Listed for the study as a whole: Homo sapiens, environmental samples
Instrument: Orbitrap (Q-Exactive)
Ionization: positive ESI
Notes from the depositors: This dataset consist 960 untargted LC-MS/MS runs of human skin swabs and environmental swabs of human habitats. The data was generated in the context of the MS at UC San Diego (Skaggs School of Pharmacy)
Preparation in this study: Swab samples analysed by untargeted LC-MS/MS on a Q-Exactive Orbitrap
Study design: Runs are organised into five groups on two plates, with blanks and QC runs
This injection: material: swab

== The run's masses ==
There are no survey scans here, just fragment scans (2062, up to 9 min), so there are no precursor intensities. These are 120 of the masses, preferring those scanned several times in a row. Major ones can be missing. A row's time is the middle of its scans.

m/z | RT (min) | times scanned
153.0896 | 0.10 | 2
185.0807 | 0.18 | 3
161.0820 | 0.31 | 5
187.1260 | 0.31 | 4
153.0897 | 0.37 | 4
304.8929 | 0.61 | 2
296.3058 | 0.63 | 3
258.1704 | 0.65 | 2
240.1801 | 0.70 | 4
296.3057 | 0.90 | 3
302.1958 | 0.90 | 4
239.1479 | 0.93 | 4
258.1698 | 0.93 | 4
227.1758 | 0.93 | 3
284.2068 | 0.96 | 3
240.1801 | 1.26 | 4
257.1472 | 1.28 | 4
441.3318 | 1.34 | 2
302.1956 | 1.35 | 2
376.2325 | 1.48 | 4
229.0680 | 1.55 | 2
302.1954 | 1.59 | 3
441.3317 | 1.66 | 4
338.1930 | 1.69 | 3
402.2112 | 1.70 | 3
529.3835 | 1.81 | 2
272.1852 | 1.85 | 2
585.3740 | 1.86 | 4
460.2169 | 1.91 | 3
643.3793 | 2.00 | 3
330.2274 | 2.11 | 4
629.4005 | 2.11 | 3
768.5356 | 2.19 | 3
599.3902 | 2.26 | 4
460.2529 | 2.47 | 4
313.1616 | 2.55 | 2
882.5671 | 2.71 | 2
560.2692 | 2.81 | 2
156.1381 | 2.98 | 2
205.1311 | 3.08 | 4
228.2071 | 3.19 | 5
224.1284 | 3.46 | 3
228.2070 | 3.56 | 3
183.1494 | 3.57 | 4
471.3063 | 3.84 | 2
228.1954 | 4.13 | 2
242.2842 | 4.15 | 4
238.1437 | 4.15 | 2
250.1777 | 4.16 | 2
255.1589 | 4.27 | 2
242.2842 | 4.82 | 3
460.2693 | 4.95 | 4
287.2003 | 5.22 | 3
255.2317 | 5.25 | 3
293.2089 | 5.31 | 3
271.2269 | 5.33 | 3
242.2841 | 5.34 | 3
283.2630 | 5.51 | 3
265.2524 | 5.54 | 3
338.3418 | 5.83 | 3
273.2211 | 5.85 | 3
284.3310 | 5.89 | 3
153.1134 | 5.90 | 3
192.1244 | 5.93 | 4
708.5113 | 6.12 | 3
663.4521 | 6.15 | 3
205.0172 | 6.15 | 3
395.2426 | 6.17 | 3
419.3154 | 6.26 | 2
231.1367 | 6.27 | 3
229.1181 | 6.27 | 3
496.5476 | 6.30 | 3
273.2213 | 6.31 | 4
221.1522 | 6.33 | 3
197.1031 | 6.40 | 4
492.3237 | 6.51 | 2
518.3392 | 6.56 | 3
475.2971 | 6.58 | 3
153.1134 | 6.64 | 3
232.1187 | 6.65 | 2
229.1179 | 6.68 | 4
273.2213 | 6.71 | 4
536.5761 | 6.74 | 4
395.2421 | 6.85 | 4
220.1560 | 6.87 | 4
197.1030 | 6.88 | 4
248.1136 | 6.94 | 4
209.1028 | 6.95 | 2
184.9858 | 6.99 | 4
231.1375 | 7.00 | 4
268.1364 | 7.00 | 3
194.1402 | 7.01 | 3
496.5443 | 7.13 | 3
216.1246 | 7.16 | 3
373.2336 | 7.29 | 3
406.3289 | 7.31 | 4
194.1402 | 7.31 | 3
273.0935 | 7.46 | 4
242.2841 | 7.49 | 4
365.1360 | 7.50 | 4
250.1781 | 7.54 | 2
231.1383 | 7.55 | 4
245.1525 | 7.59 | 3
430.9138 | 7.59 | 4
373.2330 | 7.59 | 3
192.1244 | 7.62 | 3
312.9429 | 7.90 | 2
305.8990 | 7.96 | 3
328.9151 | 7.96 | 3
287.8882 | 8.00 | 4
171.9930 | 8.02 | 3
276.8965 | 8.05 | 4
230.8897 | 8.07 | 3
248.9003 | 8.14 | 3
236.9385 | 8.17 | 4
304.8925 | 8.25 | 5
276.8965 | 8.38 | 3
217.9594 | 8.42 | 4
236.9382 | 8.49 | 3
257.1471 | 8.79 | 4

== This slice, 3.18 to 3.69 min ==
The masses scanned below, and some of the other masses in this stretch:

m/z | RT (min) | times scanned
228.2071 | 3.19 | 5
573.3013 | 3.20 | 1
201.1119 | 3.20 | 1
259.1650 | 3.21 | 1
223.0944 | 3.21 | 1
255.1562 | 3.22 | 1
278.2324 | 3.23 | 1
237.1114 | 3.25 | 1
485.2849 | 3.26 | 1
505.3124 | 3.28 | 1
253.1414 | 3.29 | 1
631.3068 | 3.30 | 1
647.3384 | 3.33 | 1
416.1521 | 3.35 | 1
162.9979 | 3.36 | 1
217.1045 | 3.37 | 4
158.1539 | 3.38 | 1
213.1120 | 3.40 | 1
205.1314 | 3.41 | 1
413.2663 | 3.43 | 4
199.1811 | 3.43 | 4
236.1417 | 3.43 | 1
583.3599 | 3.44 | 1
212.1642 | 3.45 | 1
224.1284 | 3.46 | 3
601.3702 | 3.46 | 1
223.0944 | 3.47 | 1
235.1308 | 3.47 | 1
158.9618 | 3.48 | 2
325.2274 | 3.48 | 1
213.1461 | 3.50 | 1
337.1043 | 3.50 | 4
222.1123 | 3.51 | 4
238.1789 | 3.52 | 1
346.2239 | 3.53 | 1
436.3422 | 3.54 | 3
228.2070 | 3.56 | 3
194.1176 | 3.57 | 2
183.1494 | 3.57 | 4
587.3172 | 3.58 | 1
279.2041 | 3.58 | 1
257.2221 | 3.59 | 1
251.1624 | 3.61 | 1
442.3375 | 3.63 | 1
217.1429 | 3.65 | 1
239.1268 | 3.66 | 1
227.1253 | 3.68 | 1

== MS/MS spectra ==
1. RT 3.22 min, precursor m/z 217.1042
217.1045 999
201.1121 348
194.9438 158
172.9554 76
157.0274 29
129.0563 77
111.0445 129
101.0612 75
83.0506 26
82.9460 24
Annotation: Not annotated.

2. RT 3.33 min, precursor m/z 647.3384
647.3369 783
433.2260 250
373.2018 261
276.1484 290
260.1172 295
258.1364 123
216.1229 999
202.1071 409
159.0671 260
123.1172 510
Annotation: Fragments with one fitting formula: 159.0671 C8H7N4+, 123.1172 C9H15+.

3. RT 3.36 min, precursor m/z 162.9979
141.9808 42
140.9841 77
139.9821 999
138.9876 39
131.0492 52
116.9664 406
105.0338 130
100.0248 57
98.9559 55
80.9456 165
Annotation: Likely inorganic or metal-containing ion. Estimated probability 0.80.

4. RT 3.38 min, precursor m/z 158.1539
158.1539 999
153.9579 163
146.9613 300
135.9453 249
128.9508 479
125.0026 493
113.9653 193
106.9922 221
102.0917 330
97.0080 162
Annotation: Ion formula probably C9H20NO+. Some main peaks are unassigned, so the spectrum may be mixed.

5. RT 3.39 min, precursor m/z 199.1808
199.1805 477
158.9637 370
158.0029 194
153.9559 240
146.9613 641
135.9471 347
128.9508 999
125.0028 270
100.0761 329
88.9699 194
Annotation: Ion formula probably C11H23N2O+. Another ion of the same compound would help confirm this. Some main peaks are unassigned, so the spectrum may be mixed.

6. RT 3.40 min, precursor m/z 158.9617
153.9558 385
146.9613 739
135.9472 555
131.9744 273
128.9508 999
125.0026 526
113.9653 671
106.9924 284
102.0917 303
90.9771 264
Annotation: Likely salt cluster ion. Estimated probability 0.80.

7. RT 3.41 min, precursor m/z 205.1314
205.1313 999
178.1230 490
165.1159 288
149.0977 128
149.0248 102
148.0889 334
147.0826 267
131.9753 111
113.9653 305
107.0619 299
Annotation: Ion formula probably C10H18N2NaO+. Another ion of the same compound would help confirm this. Some main peaks are unassigned, so the spectrum may be mixed.

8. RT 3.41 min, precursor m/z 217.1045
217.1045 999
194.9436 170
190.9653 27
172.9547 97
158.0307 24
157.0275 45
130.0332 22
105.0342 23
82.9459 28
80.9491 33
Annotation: Likely inorganic or metal-containing ion. A better scan would help confirm this. Estimated probability 0.78.

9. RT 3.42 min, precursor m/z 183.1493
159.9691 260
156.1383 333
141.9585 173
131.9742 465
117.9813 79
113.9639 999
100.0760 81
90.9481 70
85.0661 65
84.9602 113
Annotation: Ion formula probably C10H19N2O+. A better scan would help confirm this. Some main peaks are unassigned, so the spectrum may be mixed.

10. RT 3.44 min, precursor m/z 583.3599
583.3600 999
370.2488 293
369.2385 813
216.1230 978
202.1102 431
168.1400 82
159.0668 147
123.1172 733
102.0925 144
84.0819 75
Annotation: Fragments with one fitting formula: 159.0668 C8H7N4+, 123.1172 C9H15+.

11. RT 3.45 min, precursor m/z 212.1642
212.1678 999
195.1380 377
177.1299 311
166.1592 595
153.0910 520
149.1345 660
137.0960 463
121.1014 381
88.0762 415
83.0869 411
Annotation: Losses from the precursor: NH3 to 195.1380, CH2O2 to 166.1592, C3H9N to 153.0910, C3H9NO2 to 121.1014. Fragments with one fitting formula: 166.1592 C11H20N+, 121.1014 C9H13+, 88.0762 C4H10NO+.

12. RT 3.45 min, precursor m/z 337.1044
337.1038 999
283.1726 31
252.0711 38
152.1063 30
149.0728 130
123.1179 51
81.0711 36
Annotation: Ion formula probably C18H18NaO5+. A better scan would help confirm this.

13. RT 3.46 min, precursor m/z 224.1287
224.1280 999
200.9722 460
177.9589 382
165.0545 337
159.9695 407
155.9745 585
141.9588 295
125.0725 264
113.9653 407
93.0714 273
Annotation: Ion formula probably C12H18NO3+. This spectrum alone may not be enough to confirm it. Some main peaks are unassigned, so the spectrum may be mixed.

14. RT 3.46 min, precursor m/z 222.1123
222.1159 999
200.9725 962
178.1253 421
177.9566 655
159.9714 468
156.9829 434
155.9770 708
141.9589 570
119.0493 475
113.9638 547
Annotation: Not annotated.

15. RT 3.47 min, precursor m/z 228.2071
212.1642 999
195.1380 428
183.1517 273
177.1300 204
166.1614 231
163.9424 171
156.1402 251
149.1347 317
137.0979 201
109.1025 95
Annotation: Ion formula probably C12H26N3O+. This spectrum alone may not be enough to confirm it.

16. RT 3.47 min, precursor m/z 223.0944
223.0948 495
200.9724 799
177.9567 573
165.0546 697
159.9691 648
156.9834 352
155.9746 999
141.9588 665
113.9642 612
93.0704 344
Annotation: C10H16NaO4+; most likely C10H16O4 as [M+Na]+. No structure assigned. Some main peaks are unassigned, so the spectrum may be mixed.

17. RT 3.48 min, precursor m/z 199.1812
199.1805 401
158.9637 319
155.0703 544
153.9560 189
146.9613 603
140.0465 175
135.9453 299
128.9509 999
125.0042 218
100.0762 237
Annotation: Ion formula probably C11H23N2O+. This spectrum alone may not be enough to confirm it. Some main peaks are unassigned, so the spectrum may be mixed.

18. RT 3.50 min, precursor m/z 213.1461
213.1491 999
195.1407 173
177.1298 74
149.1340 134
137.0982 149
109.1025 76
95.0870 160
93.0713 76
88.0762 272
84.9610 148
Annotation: Unassigned.

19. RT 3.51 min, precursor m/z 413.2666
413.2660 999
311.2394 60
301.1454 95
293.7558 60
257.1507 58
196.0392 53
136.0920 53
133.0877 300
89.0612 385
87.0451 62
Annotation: The ion is C24H38NaO4+. A better scan would help confirm this.

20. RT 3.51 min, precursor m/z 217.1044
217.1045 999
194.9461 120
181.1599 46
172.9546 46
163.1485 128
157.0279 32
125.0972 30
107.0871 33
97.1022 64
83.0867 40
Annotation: Likely inorganic or metal-containing ion. A better scan would help confirm this. Estimated probability 0.78.

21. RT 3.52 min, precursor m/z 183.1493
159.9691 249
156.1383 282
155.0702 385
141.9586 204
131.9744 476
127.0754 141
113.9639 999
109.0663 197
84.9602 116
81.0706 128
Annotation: Ion formula probably C10H19N2O+. A better scan would help confirm this. Some main peaks are unassigned, so the spectrum may be mixed.

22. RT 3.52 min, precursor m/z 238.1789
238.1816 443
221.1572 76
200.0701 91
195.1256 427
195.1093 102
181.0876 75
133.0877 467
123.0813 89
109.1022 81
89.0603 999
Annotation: Fragments with one fitting formula: 89.0603 C4H9O2+. Possible markers: 89.0603 (polyethylene glycol unit).

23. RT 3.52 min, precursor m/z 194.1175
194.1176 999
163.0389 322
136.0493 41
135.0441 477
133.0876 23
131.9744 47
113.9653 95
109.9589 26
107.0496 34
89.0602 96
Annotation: The ion is C11H16NO2+. Estimated probability 0.99.
Fragment ions: 194.1176: precursor; 135.0441: C8H7O2+ (loss of C3H9N); 107.0496: C7H7O+ (loss of C4H9NO)

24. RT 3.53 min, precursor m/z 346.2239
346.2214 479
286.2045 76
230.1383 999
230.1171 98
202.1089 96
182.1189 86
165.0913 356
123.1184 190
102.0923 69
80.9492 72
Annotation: Ion formula probably C17H32NO6+. A better scan would help confirm this.

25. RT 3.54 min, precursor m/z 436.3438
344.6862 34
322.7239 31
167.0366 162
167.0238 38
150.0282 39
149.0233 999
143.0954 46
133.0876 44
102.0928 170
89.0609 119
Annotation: The ion is C26H46NO4+. A better scan would help confirm this. Estimated probability 0.91.
Possible structures for C26H42O4 [M+NH4]+ (probability): Dinonyl phthalate, CCCCCCCCCOC(=O)c1ccccc1C(=O)OCCCCCCCCC 0.22; 2-octadecoxycarbonylbenzoic acid, CCCCCCCCCCCCCCCCCCOC(=O)c1ccccc1C(=O)O 0.06; Octyl decyl phthalate, CCCCCCCCCCOC(=O)c1ccccc1C(=O)OCCCCCCCC 0.04; none of these 0.68
Fragment ions: 149.0233: C8H5O3+

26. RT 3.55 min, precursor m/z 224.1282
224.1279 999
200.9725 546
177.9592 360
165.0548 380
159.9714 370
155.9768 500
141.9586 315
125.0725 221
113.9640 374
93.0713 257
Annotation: Ion formula probably C12H18NO3+. Another ion of the same compound would help confirm this. Some main peaks are unassigned, so the spectrum may be mixed.

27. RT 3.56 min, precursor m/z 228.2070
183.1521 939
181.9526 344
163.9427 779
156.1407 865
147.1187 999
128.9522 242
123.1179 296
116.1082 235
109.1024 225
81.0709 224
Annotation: Ion formula probably C12H26N3O+. This spectrum alone may not be enough to confirm it.

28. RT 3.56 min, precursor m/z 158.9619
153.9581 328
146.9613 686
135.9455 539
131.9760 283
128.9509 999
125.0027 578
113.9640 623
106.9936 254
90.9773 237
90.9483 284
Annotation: Likely salt cluster ion. Estimated probability 0.80.

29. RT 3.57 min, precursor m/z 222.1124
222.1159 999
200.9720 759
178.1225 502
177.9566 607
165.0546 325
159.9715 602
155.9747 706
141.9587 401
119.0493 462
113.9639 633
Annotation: Losses from the precursor: CO2 to 178.1225.

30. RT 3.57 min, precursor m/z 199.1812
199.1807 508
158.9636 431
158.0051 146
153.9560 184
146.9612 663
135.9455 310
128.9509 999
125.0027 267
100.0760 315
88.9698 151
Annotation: Ion formula probably C11H23N2O+. Another ion of the same compound would help confirm this. Some main peaks are unassigned, so the spectrum may be mixed.

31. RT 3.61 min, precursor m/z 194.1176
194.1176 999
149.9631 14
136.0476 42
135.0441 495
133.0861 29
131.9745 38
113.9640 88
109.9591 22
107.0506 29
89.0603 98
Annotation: The ion is C11H16NO2+. Estimated probability 0.99.
Fragment ions: 194.1176: precursor; 135.0441: C8H7O2+ (loss of C3H9N)

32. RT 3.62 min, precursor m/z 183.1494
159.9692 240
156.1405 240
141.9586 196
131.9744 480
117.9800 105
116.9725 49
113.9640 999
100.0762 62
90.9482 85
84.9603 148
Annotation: Ion formula probably C10H19N2O+. A better scan would help confirm this. Some main peaks are unassigned, so the spectrum may be mixed.

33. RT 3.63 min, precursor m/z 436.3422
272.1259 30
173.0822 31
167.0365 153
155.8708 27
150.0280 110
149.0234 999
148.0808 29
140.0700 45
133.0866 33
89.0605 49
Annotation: C26H46NO4+; most likely C26H42O4 as [M+NH4]+. No structure assigned. Estimated probability 0.83. Class: Benzene and substituted derivatives.
Possible structures for C26H42O4 [M+NH4]+ (probability): Dinonyl phthalate, CCCCCCCCCOC(=O)c1ccccc1C(=O)OCCCCCCCCC 0.10; dinonan-2-yl benzene-1,3-dicarboxylate, CCCCCCCC(C)OC(=O)c1cccc(C(=O)OC(C)CCCCCCC)c1 0.03; Di(2,6-dimethyl-4-heptyl) phthalate, CC(C)CC(CC(C)C)OC(=O)c1ccccc1C(=O)OC(CC(C)C)CC(C)C 0.03; none of these 0.84
Fragment ions: 149.0234: C8H5O3+

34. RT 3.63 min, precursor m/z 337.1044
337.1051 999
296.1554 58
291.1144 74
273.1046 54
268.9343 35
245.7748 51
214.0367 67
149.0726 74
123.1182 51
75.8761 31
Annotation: Ion formula probably C16H13N6O3+. A better scan would help confirm this.

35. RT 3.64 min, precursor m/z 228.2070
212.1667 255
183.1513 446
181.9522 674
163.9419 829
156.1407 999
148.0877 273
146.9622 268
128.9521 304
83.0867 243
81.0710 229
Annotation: Ion formula probably C12H26N3O+. This spectrum alone may not be enough to confirm it.

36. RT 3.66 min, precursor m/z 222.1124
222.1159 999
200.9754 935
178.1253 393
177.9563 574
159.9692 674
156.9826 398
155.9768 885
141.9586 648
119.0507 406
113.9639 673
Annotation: Not annotated.

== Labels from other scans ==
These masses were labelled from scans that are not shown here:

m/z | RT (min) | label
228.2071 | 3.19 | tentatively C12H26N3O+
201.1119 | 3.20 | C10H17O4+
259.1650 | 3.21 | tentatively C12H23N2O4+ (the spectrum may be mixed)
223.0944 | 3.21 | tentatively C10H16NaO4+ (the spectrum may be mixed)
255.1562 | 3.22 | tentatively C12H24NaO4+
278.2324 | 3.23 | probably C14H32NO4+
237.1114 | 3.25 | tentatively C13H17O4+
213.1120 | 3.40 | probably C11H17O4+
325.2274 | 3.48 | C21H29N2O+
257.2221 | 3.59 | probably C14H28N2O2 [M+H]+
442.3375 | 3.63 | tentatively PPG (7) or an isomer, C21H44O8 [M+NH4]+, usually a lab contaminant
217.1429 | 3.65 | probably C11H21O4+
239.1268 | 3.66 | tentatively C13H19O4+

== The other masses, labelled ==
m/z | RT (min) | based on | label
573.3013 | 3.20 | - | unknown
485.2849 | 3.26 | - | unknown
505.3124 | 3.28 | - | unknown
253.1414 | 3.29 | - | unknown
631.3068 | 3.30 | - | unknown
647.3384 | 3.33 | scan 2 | unknown
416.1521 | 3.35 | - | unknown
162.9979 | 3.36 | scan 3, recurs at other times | probably an inorganic or metal-containing ion (perhaps background, or a peak's tail)
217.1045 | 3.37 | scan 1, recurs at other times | unknown (perhaps background, or a peak's tail)
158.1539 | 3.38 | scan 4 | tentatively C9H20NO+ (the spectrum may be mixed)
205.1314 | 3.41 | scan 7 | tentatively C10H18N2NaO+ (the spectrum may be mixed)
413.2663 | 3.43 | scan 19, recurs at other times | probably C24H38NaO4+ (perhaps background, or a peak's tail)
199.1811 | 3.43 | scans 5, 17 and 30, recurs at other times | tentatively C11H23N2O+ (the spectrum may be mixed) (perhaps background, or a peak's tail)
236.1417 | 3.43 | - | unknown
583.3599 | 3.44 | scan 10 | unknown
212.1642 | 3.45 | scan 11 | unknown
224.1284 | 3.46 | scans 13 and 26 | tentatively C12H18NO3+ (the spectrum may be mixed)
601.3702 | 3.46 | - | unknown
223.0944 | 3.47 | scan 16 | probably C10H16O4 [M+Na]+ (the spectrum may be mixed)
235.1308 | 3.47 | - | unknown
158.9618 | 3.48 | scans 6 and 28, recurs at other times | probably a salt cluster ion (perhaps background, or a peak's tail)
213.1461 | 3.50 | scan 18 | unknown
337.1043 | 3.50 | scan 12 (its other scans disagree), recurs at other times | tentatively C18H18NaO5+ (perhaps background, or a peak's tail)
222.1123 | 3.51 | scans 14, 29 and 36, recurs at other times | unknown (perhaps background, or a peak's tail)
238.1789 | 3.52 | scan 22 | unknown
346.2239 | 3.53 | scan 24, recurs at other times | tentatively C17H32NO6+ (perhaps background, or a peak's tail)
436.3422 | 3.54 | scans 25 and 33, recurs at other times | probably C26H42O4 [M+NH4]+ (perhaps background, or a peak's tail)
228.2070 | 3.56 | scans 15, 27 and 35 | tentatively C12H26N3O+
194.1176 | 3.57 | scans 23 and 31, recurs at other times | C11H16NO2+ (perhaps background, or a peak's tail)
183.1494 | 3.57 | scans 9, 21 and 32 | tentatively C10H19N2O+ (the spectrum may be mixed)
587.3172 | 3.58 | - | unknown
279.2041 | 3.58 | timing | probably [M+Na]+ of the molecule that gives 257.2221 (C14H28N2O2)
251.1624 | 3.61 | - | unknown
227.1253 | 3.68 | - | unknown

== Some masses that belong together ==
- At 3.59 min, 2 masses probably come from one molecule, C14H28N2O2: 257.2221 [M+H]+ and 279.2041 [M+Na]+.